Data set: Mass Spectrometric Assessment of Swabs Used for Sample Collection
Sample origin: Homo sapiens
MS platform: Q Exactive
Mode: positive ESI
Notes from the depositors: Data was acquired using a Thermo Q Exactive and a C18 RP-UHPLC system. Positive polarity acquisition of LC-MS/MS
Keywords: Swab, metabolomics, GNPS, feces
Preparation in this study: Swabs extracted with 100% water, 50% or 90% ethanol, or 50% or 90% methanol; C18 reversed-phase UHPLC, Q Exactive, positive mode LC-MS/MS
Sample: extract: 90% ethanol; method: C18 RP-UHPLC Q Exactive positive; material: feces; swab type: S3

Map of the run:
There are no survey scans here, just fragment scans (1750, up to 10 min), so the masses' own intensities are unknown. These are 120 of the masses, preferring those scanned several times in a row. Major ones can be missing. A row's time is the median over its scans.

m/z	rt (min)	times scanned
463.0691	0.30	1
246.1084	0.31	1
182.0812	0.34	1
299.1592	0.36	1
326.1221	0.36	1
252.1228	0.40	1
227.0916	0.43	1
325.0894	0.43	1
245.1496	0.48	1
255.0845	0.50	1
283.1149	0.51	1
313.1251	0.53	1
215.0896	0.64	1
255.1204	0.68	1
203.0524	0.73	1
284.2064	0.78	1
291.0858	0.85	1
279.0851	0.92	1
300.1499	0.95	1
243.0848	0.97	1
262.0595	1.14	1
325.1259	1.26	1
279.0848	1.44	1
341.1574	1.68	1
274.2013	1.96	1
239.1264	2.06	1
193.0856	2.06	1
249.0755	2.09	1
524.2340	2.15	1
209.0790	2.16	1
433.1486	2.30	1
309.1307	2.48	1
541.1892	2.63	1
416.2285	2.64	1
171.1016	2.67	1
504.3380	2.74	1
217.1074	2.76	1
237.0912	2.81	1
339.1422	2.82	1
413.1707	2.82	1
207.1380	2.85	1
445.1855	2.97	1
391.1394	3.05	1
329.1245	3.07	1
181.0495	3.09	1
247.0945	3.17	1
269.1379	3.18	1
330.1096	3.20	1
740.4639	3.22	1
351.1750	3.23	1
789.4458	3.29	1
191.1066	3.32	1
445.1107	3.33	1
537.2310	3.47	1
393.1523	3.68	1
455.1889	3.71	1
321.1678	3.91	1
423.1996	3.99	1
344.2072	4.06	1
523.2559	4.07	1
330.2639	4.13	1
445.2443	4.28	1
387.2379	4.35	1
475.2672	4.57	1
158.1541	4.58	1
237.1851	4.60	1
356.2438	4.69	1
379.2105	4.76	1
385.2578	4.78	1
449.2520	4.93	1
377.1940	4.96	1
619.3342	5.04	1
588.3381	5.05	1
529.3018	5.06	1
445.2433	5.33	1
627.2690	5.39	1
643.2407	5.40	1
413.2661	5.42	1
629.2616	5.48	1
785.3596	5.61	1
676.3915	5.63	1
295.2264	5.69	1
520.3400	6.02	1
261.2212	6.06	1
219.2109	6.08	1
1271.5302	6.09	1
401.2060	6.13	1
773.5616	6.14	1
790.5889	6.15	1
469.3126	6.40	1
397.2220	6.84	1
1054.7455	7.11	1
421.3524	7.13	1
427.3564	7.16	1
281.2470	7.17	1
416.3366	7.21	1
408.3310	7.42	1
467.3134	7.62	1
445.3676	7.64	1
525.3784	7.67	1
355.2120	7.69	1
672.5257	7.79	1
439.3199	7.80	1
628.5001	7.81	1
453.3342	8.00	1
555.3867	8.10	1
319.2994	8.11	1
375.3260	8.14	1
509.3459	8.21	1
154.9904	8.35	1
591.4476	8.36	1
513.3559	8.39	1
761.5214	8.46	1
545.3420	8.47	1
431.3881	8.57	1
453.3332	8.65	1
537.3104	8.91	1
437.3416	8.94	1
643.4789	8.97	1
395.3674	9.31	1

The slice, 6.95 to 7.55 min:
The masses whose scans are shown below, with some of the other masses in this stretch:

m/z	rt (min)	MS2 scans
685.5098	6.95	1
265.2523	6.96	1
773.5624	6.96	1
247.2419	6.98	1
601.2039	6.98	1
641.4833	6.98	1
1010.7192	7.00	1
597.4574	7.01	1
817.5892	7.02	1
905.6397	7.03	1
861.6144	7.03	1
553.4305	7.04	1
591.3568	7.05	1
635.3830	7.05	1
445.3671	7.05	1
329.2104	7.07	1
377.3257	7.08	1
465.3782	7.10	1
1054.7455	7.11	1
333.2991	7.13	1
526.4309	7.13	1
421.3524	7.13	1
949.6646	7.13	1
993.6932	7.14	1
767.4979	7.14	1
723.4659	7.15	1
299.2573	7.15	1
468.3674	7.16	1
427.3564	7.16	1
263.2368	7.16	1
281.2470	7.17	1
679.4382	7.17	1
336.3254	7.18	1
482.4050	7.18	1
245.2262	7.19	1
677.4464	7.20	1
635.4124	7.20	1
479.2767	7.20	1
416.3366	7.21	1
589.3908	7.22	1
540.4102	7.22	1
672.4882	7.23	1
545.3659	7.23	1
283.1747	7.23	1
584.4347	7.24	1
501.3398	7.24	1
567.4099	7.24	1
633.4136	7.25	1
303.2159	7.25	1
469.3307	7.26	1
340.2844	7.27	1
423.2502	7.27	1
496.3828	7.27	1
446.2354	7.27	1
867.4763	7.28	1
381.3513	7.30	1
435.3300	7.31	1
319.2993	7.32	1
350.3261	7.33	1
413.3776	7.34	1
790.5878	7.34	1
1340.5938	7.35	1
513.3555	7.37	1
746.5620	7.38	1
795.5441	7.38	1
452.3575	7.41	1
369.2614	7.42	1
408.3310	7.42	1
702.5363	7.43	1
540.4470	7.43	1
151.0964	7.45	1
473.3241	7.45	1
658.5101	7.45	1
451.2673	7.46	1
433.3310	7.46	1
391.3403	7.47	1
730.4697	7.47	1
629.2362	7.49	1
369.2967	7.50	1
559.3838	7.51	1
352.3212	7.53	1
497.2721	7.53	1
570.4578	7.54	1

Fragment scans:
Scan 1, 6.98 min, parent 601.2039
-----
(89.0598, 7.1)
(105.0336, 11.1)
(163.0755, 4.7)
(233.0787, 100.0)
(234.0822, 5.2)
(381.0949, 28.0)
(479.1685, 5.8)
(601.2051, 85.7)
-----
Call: Best ion formula, uncertain: C32H34NaO10+. Another ion of the same compound would help confirm this.
Assigned peaks: 601.2051 C32H34NaO10+ precursor | 479.1685 C25H28NaO8+ | 381.0949 C19H18NaO7+ | 233.0787 C11H14NaO4+ | 163.0755 C10H11O2+ | 105.0336 C7H5O+ | 89.0598 C4H9O2+

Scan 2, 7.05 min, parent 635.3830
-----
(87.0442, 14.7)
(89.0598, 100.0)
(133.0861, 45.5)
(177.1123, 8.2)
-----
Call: Likely HO-PEG14-OH, OCCOCCOCCOCCOCCOCCOCCOCCOCCOCCOCCOCCOCCOCCO or a close isomer (C28H58O15, [M+H]+). Likely class: Organooxygen compounds.
Ranked candidates for C28H58O15 [M+H]+: HO-PEG14-OH, OCCOCCOCCOCCOCCOCCOCCOCCOCCOCCOCCOCCOCCOCCO (42%) | something else (58%)
Assigned peaks: 177.1123 C8H17O4+ | 133.0861 C6H13O3+ | 89.0598 C4H9O2+ | 87.0442 C4H7O2+

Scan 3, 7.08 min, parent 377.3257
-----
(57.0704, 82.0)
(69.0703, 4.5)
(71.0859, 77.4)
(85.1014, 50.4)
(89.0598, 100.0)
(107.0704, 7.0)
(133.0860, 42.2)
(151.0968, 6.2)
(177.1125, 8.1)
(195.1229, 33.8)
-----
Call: Tentatively 2-[2-[2-(2-tridecoxyethoxy)ethoxy]ethoxy]ethanol, CCCCCCCCCCCCCOCCOCCOCCOCCO or a related isomer (C21H44O5, [M+H]+). Likely class: Organooxygen compounds.
Assigned peaks: 195.1229 C8H19O5+ | 151.0968 C6H15O4+ | 107.0704 C4H11O3+ | 85.1014 C6H13+ | 71.0859 C5H11+ | 69.0703 C5H9+ | 57.0704 C4H9+

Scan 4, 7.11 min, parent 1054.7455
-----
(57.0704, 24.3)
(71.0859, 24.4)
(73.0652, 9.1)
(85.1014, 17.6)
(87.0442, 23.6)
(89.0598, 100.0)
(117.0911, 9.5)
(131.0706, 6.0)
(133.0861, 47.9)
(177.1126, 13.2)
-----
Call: Best ion formula, uncertain: C51H108NO20+. Likely class: Organooxygen compounds.
Ranked candidates for C51H104O20 [M+NH4]+: CCCCCCCCCCCCCOCCOCCOCCOCCOCCOCCOCCOCCOCCOCCOCCOCCOCCOCCOCCOCCOCCOCCOCCO (24%) | CC(C)CCCCCCCCCCOCCOCCOCCOCCOCCOCCOCCOCCOCCOCCOCCOCCOCCOCCOCCOCCOCCOCCOCCO (5%) | something else (71%)
Assigned peaks: 177.1126 C8H17O4+ | 133.0861 C6H13O3+ | 131.0706 C6H11O3+ | 117.0911 C6H13O2+ | 89.0598 C4H9O2+ | 87.0442 C4H7O2+ | 85.1014 C6H13+ | 73.0652 C4H9O+ | 71.0859 C5H11+ | 57.0704 C4H9+

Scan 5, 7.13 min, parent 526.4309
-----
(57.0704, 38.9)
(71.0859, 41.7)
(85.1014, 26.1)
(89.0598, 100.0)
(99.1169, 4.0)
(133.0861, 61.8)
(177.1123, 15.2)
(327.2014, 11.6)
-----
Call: Tentatively CCCCCCCCCCCCCOCCOCCOCCOCCOCCOCCOCCO or a related isomer (C27H56O8, [M+NH4]+). Likely class: Organooxygen compounds.
Assigned peaks: 327.2014 C14H31O8+ | 99.1169 C7H15+ | 85.1014 C6H13+ | 71.0859 C5H11+ | 57.0704 C4H9+

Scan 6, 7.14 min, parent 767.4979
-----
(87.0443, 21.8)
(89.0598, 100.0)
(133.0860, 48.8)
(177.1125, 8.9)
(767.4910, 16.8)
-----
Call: Fragments with one fitting formula: 133.0860 C6H13O3+, 89.0598 C4H9O2+, 87.0443 C4H7O2+. Commonly read as 133.0860 (polyethylene glycol unit), 89.0598 (polyethylene glycol unit), though other structures fit. No formula scored well. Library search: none.

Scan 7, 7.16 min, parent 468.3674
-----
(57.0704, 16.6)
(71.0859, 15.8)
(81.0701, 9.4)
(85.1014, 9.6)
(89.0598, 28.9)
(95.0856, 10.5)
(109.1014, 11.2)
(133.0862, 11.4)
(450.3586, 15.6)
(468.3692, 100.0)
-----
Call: Losses from the precursor: H2O to 450.3586. Fragments with one fitting formula: 133.0862 C6H13O3+, 109.1014 C8H13+, 95.0856 C7H11+, 89.0598 C4H9O2+, 85.1014 C6H13+, 81.0701 C6H9+, 71.0859 C5H11+, 57.0704 C4H9+. Commonly read as 133.0862 (polyethylene glycol unit), 89.0598 (polyethylene glycol unit), though other structures fit. No formula scored well. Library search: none. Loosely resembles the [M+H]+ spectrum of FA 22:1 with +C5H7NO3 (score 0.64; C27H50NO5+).

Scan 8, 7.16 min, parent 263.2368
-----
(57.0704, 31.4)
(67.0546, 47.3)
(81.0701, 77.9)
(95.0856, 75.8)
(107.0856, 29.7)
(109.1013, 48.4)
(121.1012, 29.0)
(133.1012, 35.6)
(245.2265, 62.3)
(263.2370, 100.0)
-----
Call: The ion is C18H31O+. Likely class: Fatty Acyls.
Assigned peaks: 263.2370 C18H31O+ precursor | 245.2265 C18H29+ (H2O lost) | 133.1012 C10H13+ | 109.1013 C8H13+ | 107.0856 C8H11+ | 95.0856 C7H11+ | 81.0701 C6H9+ | 67.0546 C5H7+ | 57.0704 C4H9+

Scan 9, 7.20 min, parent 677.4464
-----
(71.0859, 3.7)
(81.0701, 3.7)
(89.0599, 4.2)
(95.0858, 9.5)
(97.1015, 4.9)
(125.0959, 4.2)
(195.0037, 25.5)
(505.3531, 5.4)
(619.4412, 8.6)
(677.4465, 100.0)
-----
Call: C33H66NaO12+; most likely C33H66O12 as [M+Na]+. No structure assigned. Another ion of the same compound would help confirm this.
Assigned peaks: 677.4465 C33H66NaO12+ precursor | 505.3531 C30H49O6+ | 97.1015 C7H13+ | 95.0858 C7H11+ | 89.0599 C4H9O2+ | 81.0701 C6H9+ | 71.0859 C5H11+

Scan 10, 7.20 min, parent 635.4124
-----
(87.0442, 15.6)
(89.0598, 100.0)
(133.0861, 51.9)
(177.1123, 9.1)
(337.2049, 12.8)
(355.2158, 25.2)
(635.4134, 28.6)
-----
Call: Fragments with one fitting formula: 133.0861 C6H13O3+, 89.0598 C4H9O2+, 87.0442 C4H7O2+. Commonly read as 133.0861 (polyethylene glycol unit), 89.0598 (polyethylene glycol unit), though other structures fit. No formula scored well. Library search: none.

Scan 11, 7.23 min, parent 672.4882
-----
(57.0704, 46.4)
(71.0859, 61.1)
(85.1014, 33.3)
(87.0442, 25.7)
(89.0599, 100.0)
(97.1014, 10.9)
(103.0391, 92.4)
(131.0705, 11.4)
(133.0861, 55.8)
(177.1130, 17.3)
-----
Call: Tentatively CCCCCCCCCCCCCOCCOCCOCCOCCOCCOCCOCCOCCOCCOCC(=O)O or a related isomer (C33H66O12, [M+NH4]+). Likely class: Carboxylic acids and derivatives.
Assigned peaks: 177.1130 C8H17O4+ | 133.0861 C6H13O3+ | 131.0705 C6H11O3+ | 103.0391 C4H7O3+ | 97.1014 C7H13+ | 89.0599 C4H9O2+ | 87.0442 C4H7O2+ | 85.1014 C6H13+ | 71.0859 C5H11+ | 57.0704 C4H9+

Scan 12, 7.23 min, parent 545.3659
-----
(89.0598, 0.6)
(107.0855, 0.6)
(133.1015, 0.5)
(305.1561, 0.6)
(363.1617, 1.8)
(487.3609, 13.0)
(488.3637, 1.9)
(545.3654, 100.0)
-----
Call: Likely CCCCCCCCCCCCCOCCOCCOCCOCCOCCOCCOCC(=O)O or a close isomer (C27H54O9, [M+Na]+).
Assigned peaks: 545.3654 C27H54NaO9+ precursor | 487.3609 C25H52NaO7+ (C2H2O2 lost) | 363.1617 C14H28NaO9+ | 133.1015 C10H13+ | 107.0855 C8H11+ | 89.0598 C4H9O2+

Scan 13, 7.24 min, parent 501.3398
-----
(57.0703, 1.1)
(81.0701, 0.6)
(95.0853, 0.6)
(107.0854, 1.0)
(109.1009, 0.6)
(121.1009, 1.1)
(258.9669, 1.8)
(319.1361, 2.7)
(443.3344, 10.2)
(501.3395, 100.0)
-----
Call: Tentatively CCCCCCCCCCCCCOCCOCCOCCOCCOCCOCC(=O)O or a related isomer (C25H50O8, [M+Na]+). Likely class: Carboxylic acids and derivatives.
Assigned peaks: 501.3395 C25H50NaO8+ precursor | 443.3344 C23H48NaO6+ (C2H2O2 lost) | 319.1361 C12H24NaO8+ | 109.1009 C8H13+ | 107.0854 C8H11+ | 95.0853 C7H11+ | 81.0701 C6H9+ | 57.0703 C4H9+

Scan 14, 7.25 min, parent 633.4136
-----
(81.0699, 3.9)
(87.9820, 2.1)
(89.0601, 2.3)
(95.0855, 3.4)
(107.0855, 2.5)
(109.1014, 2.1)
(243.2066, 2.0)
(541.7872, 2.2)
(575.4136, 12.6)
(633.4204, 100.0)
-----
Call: Fragments with one fitting formula: 109.1014 C8H13+, 107.0855 C8H11+, 95.0855 C7H11+, 89.0601 C4H9O2+, 81.0699 C6H9+. Commonly read as 89.0601 (polyethylene glycol unit), though other structures fit. No formula scored well. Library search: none.

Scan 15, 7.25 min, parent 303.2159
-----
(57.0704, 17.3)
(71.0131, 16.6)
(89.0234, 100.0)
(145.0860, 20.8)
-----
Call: [M+H]+ of C16H30O5; best candidate, uncertain: dibutyl 2-butoxybutanedioate, CCCCOC(=O)CC(OCCCC)C(=O)OCCCC.
Ranked candidates for C16H30O5 [M+H]+: dibutyl 2-butoxybutanedioate, CCCCOC(=O)CC(OCCCC)C(=O)OCCCC (60%) | bis(2-methylpropyl) 2-(2-methylpropoxy)butanedioate, CC(C)COC(=O)CC(OCC(C)C)C(=O)OCC(C)C (9%) | something else (31%)
Assigned peaks: 145.0860 C7H13O3+ | 89.0234 C3H5O3+ | 71.0131 C3H3O2+ | 57.0704 C4H9+

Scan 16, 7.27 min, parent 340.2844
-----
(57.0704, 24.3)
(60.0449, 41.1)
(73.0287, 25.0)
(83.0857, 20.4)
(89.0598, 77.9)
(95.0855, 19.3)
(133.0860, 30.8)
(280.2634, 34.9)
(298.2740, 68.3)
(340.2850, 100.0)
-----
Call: C20H38NO3+; most likely C20H37NO3 as [M+H]+. No structure assigned. Likely class: Fatty Acyls.
Assigned peaks: 340.2850 C20H38NO3+ precursor | 298.2740 C18H36NO2+ (C2H2O lost) | 280.2634 C18H34NO+ (C2H4O2 lost) | 95.0855 C7H11+ | 83.0857 C6H11+ | 73.0287 C3H5O2+ | 60.0449 C2H6NO+ | 57.0704 C4H9+

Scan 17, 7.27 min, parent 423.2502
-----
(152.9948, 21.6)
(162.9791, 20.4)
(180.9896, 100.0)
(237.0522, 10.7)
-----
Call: [M+H]+ of C20H39O7P; best candidate, uncertain: dibutyl 2-dibutoxyphosphorylbutanedioate, CCCCOC(=O)CC(C(=O)OCCCC)P(=O)(OCCCC)OCCCC. Likely class: Organic phosphonic acids and derivatives.
Ranked candidates for C20H39O7P [M+H]+: dibutyl 2-dibutoxyphosphorylbutanedioate, CCCCOC(=O)CC(C(=O)OCCCC)P(=O)(OCCCC)OCCCC (63%) | something else (37%)
Assigned peaks: 237.0522 C8H14O6P+ | 180.9896 C4H6O6P+ | 162.9791 C4H4O5P+ | 152.9948 C3H6O5P+

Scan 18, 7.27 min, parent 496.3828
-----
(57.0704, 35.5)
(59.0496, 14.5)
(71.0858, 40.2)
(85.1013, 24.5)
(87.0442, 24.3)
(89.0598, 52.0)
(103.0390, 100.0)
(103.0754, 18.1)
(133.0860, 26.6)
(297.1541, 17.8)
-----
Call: Appears at about the same time as scan 13, and the two masses fit one molecule, C25H50O8, as [M+Na]+ there and [M+NH4]+ here. Tentatively CCCCCCCCCCCCCOCCOCCOCCOCCOCCOCC(=O)O or a related isomer (C25H50O8, [M+NH4]+). Likely class: Carboxylic acids and derivatives.
Assigned peaks: 297.1541 C12H25O8+ | 133.0860 C6H13O3+ | 103.0754 C5H11O2+ | 103.0390 C4H7O3+ | 89.0598 C4H9O2+ | 87.0442 C4H7O2+ | 85.1013 C6H13+ | 71.0858 C5H11+ | 59.0496 C3H7O+ | 57.0704 C4H9+

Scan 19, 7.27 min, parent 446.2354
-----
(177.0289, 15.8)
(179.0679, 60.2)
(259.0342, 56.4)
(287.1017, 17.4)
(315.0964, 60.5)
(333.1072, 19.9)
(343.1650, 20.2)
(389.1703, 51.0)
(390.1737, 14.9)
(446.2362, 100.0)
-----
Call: Best ion formula, uncertain: C20H39NaO7P+. What was isolated is the M+1 isotope of that ion.

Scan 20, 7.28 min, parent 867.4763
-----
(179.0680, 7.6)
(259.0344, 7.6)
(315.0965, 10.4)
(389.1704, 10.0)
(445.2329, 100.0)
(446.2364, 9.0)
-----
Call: Elutes with scan 17, and together they fit one molecule, C20H39O7P, as [M+H]+ there and [2M+Na]+ here. That would make the ion C40H78NaO14P2+.
Assigned peaks: 445.2329 C20H39NaO7P+ | 389.1704 C16H31NaO7P+ | 315.0965 C12H21NaO6P+ | 259.0344 C8H13NaO6P+ | 179.0680 C8H12NaO3+

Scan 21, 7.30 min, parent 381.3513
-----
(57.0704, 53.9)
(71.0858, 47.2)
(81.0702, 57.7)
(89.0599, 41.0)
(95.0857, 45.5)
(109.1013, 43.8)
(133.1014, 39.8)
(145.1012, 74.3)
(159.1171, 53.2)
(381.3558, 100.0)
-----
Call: Candidate ion formulas, none certain: C28H45+ 0.87. Assuming C28H45+: assigned ions: 159.1171 C12H15+, 145.1012 C11H13+, 133.1014 C10H13+, 109.1013 C8H13+, 95.0857 C7H11+, 81.0702 C6H9+, 71.0858 C5H11+, 57.0704 C4H9+. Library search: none.

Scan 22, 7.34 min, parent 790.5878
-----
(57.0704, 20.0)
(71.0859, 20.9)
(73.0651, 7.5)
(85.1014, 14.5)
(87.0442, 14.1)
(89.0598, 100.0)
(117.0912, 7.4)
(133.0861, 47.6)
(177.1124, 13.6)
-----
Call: C39H84NO14+; most likely C39H80O14 as [M+NH4]+. No structure assigned.
Ranked candidates for C39H80O14 [M+NH4]+: CCCCCCCCCCCCCOCCOCCOCCOCCOCCOCCOCCOCCOCCOCCOCCOCCOCCO (26%) | CC(C)CCCCCCCCCCOCCOCCOCCOCCOCCOCCOCCOCCOCCOCCOCCOCCOCCO (5%) | something else (69%)
Assigned peaks: 177.1124 C8H17O4+ | 133.0861 C6H13O3+ | 117.0912 C6H13O2+ | 89.0598 C4H9O2+ | 87.0442 C4H7O2+ | 85.1014 C6H13+ | 73.0651 C4H9O+ | 71.0859 C5H11+ | 57.0704 C4H9+

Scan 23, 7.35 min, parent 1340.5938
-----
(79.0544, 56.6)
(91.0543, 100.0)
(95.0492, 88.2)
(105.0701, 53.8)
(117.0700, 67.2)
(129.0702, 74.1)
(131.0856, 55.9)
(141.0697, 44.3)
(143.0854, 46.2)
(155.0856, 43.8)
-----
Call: Fragments with one fitting formula: 155.0856 C12H11+, 143.0854 C11H11+, 141.0697 C11H9+, 131.0856 C10H11+, 129.0702 C10H9+, 117.0700 C9H9+, 105.0701 C8H9+, 95.0492 C6H7O+, 91.0543 C7H7+, 79.0544 C6H7+. Commonly read as 91.0543 (benzyl or tropylium), though other structures fit. No formula scored well. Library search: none.

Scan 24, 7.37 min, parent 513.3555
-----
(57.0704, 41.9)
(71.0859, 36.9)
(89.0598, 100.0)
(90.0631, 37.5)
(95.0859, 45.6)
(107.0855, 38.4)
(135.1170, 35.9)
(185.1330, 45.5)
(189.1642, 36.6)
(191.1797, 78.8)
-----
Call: C30H50NaO5+; most likely C30H50O5 as [M+Na]+. No structure assigned.
Assigned peaks: 191.1797 C14H23+ | 189.1642 C14H21+ | 185.1330 C14H17+ | 135.1170 C10H15+ | 107.0855 C8H11+ | 95.0859 C7H11+ | 71.0859 C5H11+ | 57.0704 C4H9+

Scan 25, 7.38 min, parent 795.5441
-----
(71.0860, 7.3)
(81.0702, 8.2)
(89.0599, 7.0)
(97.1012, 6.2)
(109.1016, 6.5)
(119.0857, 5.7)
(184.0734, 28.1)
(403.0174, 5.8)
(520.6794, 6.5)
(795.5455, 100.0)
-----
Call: Elutes with scan 22, and the two masses fit one molecule, C39H80O14, as [M+NH4]+ there and [M+Na]+ here. Without that clue: Fragments with one fitting formula: 119.0857 C9H11+, 109.1016 C8H13+, 97.1012 C7H13+, 89.0599 C4H9O2+, 81.0702 C6H9+, 71.0860 C5H11+. Commonly read as 89.0599 (polyethylene glycol unit), though other structures fit. No formula scored well. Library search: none.

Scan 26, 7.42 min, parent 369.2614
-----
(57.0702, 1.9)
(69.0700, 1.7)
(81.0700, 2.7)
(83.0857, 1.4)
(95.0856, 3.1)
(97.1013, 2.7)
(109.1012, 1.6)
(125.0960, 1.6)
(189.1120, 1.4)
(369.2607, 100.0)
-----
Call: C19H38NaO5+; most likely C19H38O5 as [M+Na]+. No structure assigned. Another ion of the same compound would help confirm this.
Assigned peaks: 369.2607 C19H38NaO5+ precursor | 189.1120 C9H17O4+ | 109.1012 C8H13+ | 97.1013 C7H13+ | 95.0856 C7H11+ | 83.0857 C6H11+ | 81.0700 C6H9+ | 69.0700 C5H9+ | 57.0702 C4H9+

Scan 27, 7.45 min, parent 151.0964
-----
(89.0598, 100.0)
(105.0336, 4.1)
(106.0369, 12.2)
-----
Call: [M+H]+ of C6H14O4; best candidate, uncertain: Triethylene glycol, OCCOCCOCCO. Likely class: Organooxygen compounds.
Ranked candidates for C6H14O4 [M+H]+: Triethylene glycol, OCCOCCOCCO (53%) | something else (47%)
Assigned peaks: 89.0598 C4H9O2+ (C2H6O2 lost)

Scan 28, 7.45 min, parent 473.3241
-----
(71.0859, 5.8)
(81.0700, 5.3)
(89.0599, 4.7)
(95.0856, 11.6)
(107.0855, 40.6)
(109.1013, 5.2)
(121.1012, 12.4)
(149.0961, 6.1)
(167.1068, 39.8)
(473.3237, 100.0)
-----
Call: Best ion formula, uncertain: C27H46NaO5+.
Assigned peaks: 473.3237 C27H46NaO5+ precursor | 167.1068 C10H15O2+ | 149.0961 C10H13O+ | 109.1013 C8H13+ | 107.0855 C8H11+ | 95.0856 C7H11+ | 81.0700 C6H9+ | 71.0859 C5H11+

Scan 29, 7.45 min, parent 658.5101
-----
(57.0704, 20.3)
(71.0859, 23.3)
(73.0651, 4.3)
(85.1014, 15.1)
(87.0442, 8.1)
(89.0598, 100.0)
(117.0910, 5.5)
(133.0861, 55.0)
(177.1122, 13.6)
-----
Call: Tentatively C13-Alcohol-10-ethoxylate, CCCCCCCCCCCCCOCCOCCOCCOCCOCCOCCOCCOCCOCCOCCO or a related isomer (C33H68O11, [M+NH4]+).
Ranked candidates for C33H68O11 [M+NH4]+: C13-Alcohol-10-ethoxylate, CCCCCCCCCCCCCOCCOCCOCCOCCOCCOCCOCCOCCOCCOCCO (38%) | CC(C)CCCCCCCCCCOCCOCCOCCOCCOCCOCCOCCOCCOCCOCCO (4%) | something else (58%)
Assigned peaks: 177.1122 C8H17O4+ | 133.0861 C6H13O3+ | 117.0910 C6H13O2+ | 89.0598 C4H9O2+ | 87.0442 C4H7O2+ | 85.1014 C6H13+ | 73.0651 C4H9O+ | 71.0859 C5H11+ | 57.0704 C4H9+

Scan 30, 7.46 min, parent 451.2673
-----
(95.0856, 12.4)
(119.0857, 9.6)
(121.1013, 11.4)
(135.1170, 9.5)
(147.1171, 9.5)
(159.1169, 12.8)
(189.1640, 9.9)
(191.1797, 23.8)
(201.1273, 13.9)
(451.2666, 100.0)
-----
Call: C23H40NaO7+; most likely C23H40O7 as [M+Na]+. No structure assigned. Another ion of the same compound would help confirm this.
Assigned peaks: 451.2666 C23H40NaO7+ precursor | 201.1273 C14H17O+ | 191.1797 C14H23+ | 189.1640 C14H21+ | 159.1169 C12H15+ | 147.1171 C11H15+ | 135.1170 C10H15+ | 119.0857 C9H11+ | 95.0856 C7H11+

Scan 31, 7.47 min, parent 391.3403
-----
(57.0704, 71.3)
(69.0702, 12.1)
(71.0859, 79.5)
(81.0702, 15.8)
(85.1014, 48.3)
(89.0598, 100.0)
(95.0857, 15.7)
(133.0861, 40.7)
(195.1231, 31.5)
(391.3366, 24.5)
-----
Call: Tentatively 2-[2-[2-(2-tetradecoxyethoxy)ethoxy]ethoxy]ethanol, CCCCCCCCCCCCCCOCCOCCOCCOCCO or a related isomer (C22H46O5, [M+H]+).
Assigned peaks: 195.1231 C8H19O5+ | 95.0857 C7H11+ | 85.1014 C6H13+ | 81.0702 C6H9+ | 71.0859 C5H11+ | 69.0702 C5H9+ | 57.0704 C4H9+

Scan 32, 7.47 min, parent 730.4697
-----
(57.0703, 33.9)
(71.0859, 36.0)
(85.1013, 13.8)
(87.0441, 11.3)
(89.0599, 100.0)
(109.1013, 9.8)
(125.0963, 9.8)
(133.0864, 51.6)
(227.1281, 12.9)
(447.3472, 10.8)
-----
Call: Fragments with one fitting formula: 133.0864 C6H13O3+, 109.1013 C8H13+, 89.0599 C4H9O2+, 87.0441 C4H7O2+, 85.1013 C6H13+, 71.0859 C5H11+, 57.0703 C4H9+. Commonly read as 133.0864 (polyethylene glycol unit), 89.0599 (polyethylene glycol unit), though other structures fit. No formula scored well. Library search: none.

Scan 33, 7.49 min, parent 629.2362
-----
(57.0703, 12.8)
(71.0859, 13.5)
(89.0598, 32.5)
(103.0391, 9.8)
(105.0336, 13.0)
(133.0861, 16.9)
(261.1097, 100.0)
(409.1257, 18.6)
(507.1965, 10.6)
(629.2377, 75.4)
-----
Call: Fragments with one fitting formula: 133.0861 C6H13O3+, 103.0391 C4H7O3+, 89.0598 C4H9O2+, 71.0859 C5H11+, 57.0703 C4H9+. Commonly read as 133.0861 (polyethylene glycol unit), 89.0598 (polyethylene glycol unit), though other structures fit. Candidate ion formulas, none certain: C34H38NaO10+ 0.16. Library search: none.

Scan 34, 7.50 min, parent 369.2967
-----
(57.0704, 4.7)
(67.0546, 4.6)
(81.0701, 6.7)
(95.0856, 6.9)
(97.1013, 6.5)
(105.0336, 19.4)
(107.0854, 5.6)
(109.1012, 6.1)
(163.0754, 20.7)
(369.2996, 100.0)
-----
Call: Fragments with one fitting formula: 109.1012 C8H13+, 107.0854 C8H11+, 97.1013 C7H13+, 95.0856 C7H11+, 81.0701 C6H9+, 67.0546 C5H7+, 57.0704 C4H9+. No formula scored well. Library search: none.

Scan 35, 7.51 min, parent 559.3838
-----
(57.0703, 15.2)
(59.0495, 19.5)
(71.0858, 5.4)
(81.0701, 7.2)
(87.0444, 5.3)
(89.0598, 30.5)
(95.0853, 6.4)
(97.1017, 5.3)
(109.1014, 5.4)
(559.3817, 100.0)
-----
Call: Candidate ion formulas, none certain: C30H55O9+ 0.55. The first would be C30H54O9 as [M+H]+. Assuming C30H55O9+: assigned product ions: 109.1014 C8H13+, 97.1017 C7H13+, 95.0853 C7H11+, 89.0598 C4H9O2+, 87.0444 C4H7O2+, 81.0701 C6H9+, 71.0858 C5H11+, 59.0495 C3H7O+, 57.0703 C4H9+. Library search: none.

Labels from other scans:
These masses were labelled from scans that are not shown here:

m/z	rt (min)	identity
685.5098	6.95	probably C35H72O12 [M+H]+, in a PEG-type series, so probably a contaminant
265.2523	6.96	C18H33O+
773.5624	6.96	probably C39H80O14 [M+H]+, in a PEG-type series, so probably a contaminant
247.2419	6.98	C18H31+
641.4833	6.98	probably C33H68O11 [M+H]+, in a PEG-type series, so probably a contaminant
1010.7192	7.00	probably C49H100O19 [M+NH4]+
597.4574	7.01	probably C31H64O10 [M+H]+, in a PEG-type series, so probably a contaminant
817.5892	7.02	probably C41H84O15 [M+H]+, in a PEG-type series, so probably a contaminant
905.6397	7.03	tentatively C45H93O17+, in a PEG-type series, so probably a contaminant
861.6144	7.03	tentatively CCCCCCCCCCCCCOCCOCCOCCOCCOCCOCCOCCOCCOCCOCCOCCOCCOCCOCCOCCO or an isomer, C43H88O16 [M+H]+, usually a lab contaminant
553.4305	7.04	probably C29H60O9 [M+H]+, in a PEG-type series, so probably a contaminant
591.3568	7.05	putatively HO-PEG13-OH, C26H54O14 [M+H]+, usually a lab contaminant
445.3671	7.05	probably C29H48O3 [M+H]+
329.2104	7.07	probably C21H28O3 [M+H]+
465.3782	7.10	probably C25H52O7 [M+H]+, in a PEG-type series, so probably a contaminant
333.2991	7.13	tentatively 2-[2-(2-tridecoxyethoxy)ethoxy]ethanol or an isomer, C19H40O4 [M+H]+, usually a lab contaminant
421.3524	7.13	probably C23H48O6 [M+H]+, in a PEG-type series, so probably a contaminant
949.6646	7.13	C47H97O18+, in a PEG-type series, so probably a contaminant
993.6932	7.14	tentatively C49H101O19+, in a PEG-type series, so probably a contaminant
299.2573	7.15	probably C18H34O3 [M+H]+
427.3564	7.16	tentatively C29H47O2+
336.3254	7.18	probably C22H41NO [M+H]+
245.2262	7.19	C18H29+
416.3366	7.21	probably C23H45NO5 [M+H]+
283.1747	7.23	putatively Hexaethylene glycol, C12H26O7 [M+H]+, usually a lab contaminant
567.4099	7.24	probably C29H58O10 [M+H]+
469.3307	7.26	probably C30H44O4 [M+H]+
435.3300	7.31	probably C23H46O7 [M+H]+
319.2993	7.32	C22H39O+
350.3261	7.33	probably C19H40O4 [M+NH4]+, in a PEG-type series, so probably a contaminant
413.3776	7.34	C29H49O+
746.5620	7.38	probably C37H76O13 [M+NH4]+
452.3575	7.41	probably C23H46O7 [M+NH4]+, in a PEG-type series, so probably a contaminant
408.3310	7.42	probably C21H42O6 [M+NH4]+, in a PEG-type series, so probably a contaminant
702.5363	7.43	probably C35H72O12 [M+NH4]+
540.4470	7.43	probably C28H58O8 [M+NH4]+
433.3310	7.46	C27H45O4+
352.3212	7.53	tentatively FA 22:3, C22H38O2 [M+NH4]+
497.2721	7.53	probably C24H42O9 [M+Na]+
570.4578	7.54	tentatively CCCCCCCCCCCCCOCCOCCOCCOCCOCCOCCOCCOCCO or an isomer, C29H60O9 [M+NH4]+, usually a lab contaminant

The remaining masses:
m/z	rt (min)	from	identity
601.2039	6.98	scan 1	tentatively C32H34NaO10+
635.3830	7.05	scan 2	likely HO-PEG14-OH or an isomer, C28H58O15 [M+H]+, usually a lab contaminant
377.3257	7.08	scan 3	tentatively 2-[2-[2-(2-tridecoxyethoxy)ethoxy]ethoxy]ethanol or an isomer, C21H44O5 [M+H]+, usually a lab contaminant
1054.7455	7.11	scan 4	tentatively C51H108NO20+
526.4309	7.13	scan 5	tentatively CCCCCCCCCCCCCOCCOCCOCCOCCOCCOCCOCCO or an isomer, C27H56O8 [M+NH4]+, usually a lab contaminant
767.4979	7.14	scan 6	not assigned
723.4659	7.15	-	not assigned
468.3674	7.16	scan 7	not assigned
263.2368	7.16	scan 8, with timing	probably [M+H-2H2O]+ of the molecule that gives 299.2573 (C18H34O3)
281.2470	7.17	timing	probably [M+H-H2O]+ of the molecule that gives 299.2573 (C18H34O3)
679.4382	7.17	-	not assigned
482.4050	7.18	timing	probably [M+NH4]+ of the molecule that gives 465.3782 (C25H52O7), in a PEG-type series, so probably a contaminant
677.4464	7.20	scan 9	probably C33H66O12 [M+Na]+
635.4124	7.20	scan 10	not assigned
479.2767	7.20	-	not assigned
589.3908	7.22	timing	probably [M+Na]+ of the molecule that gives 567.4099 (C29H58O10)
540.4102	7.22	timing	probably [M+NH4]+ of the molecule that gives 545.3659 (likely CCCCCCCCCCCCCOCCOCCOCCOCCOCCOCCOCC(=O)O or an isomer), usually a lab contaminant
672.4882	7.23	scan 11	tentatively CCCCCCCCCCCCCOCCOCCOCCOCCOCCOCCOCCOCCOCCOCC(=O)O or an isomer, C33H66O12 [M+NH4]+, usually a lab contaminant
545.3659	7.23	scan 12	likely CCCCCCCCCCCCCOCCOCCOCCOCCOCCOCCOCC(=O)O or an isomer, C27H54O9 [M+Na]+, usually a lab contaminant
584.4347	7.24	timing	probably [M+NH4]+ of the molecule that gives 567.4099 (C29H58O10)
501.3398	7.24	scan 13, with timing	probably [M+Na]+ of the molecule that gives 496.3828 (tentatively CCCCCCCCCCCCCOCCOCCOCCOCCOCCOCC(=O)O or an isomer), usually a lab contaminant
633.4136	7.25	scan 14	not assigned
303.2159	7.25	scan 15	tentatively dibutyl 2-butoxybutanedioate, C16H30O5 [M+H]+, usually a lab contaminant
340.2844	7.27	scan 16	probably C20H37NO3 [M+H]+
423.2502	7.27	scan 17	tentatively dibutyl 2-dibutoxyphosphorylbutanedioate, C20H39O7P [M+H]+, usually a lab contaminant
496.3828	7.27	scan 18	tentatively CCCCCCCCCCCCCOCCOCCOCCOCCOCCOCC(=O)O or an isomer, C25H50O8 [M+NH4]+, usually a lab contaminant
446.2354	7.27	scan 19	perhaps an isotope peak of C20H39NaO7P+
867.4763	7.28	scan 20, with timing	probably [2M+Na]+ of the molecule that gives 423.2502 (tentatively dibutyl 2-dibutoxyphosphorylbutanedioate), usually a lab contaminant
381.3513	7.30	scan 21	not assigned
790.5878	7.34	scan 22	probably C39H80O14 [M+NH4]+
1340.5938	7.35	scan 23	not assigned
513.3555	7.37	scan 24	probably C30H50O5 [M+Na]+
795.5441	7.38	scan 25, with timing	probably [M+Na]+ of the molecule that gives 790.5878 (C39H80O14)
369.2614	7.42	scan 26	probably C19H38O5 [M+Na]+
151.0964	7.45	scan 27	tentatively Triethylene glycol, C6H14O4 [M+H]+, usually a lab contaminant
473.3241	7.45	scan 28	tentatively C27H46NaO5+
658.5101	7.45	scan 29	tentatively C13-Alcohol-10-ethoxylate or an isomer, C33H68O11 [M+NH4]+, usually a lab contaminant
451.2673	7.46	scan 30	probably C23H40O7 [M+Na]+
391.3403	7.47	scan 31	tentatively 2-[2-[2-(2-tetradecoxyethoxy)ethoxy]ethoxy]ethanol or an isomer, C22H46O5 [M+H]+, usually a lab contaminant
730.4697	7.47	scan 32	not assigned
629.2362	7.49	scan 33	not assigned
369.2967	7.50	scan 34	not assigned
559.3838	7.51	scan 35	not assigned

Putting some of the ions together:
- At 7.10 min, 2 masses probably come from one molecule, C25H52O7, in a PEG-type series, so probably a contaminant: 465.3782 [M+H]+ and 482.4050 [M+NH4]+.
- At 7.15 min, 3 masses probably come from one molecule, C18H34O3: 299.2573 [M+H]+, 281.2470 [M+H-H2O]+ and 263.2368 [M+H-2H2O]+.
- At 7.23 min, 2 masses probably come from one molecule, likely CCCCCCCCCCCCCOCCOCCOCCOCCOCCOCCOCC(=O)O or an isomer (C27H54O9), usually a lab contaminant: 545.3659 [M+Na]+ and 540.4102 [M+NH4]+.
- At 7.24 min, 3 masses probably come from one molecule, C29H58O10: 567.4099 [M+H]+, 589.3908 [M+Na]+ and 584.4347 [M+NH4]+.
- At 7.27 min, 2 masses probably come from one molecule, tentatively dibutyl 2-dibutoxyphosphorylbutanedioate (C20H39O7P), usually a lab contaminant: 423.2502 [M+H]+ and 867.4763 [2M+Na]+.
- At 7.27 min, 2 masses probably come from one molecule, tentatively CCCCCCCCCCCCCOCCOCCOCCOCCOCCOCC(=O)O or an isomer (C25H50O8), usually a lab contaminant: 496.3828 [M+NH4]+ and 501.3398 [M+Na]+.
- At 7.34 min, 2 masses probably come from one molecule, C39H80O14: 790.5878 [M+NH4]+ and 795.5441 [M+Na]+.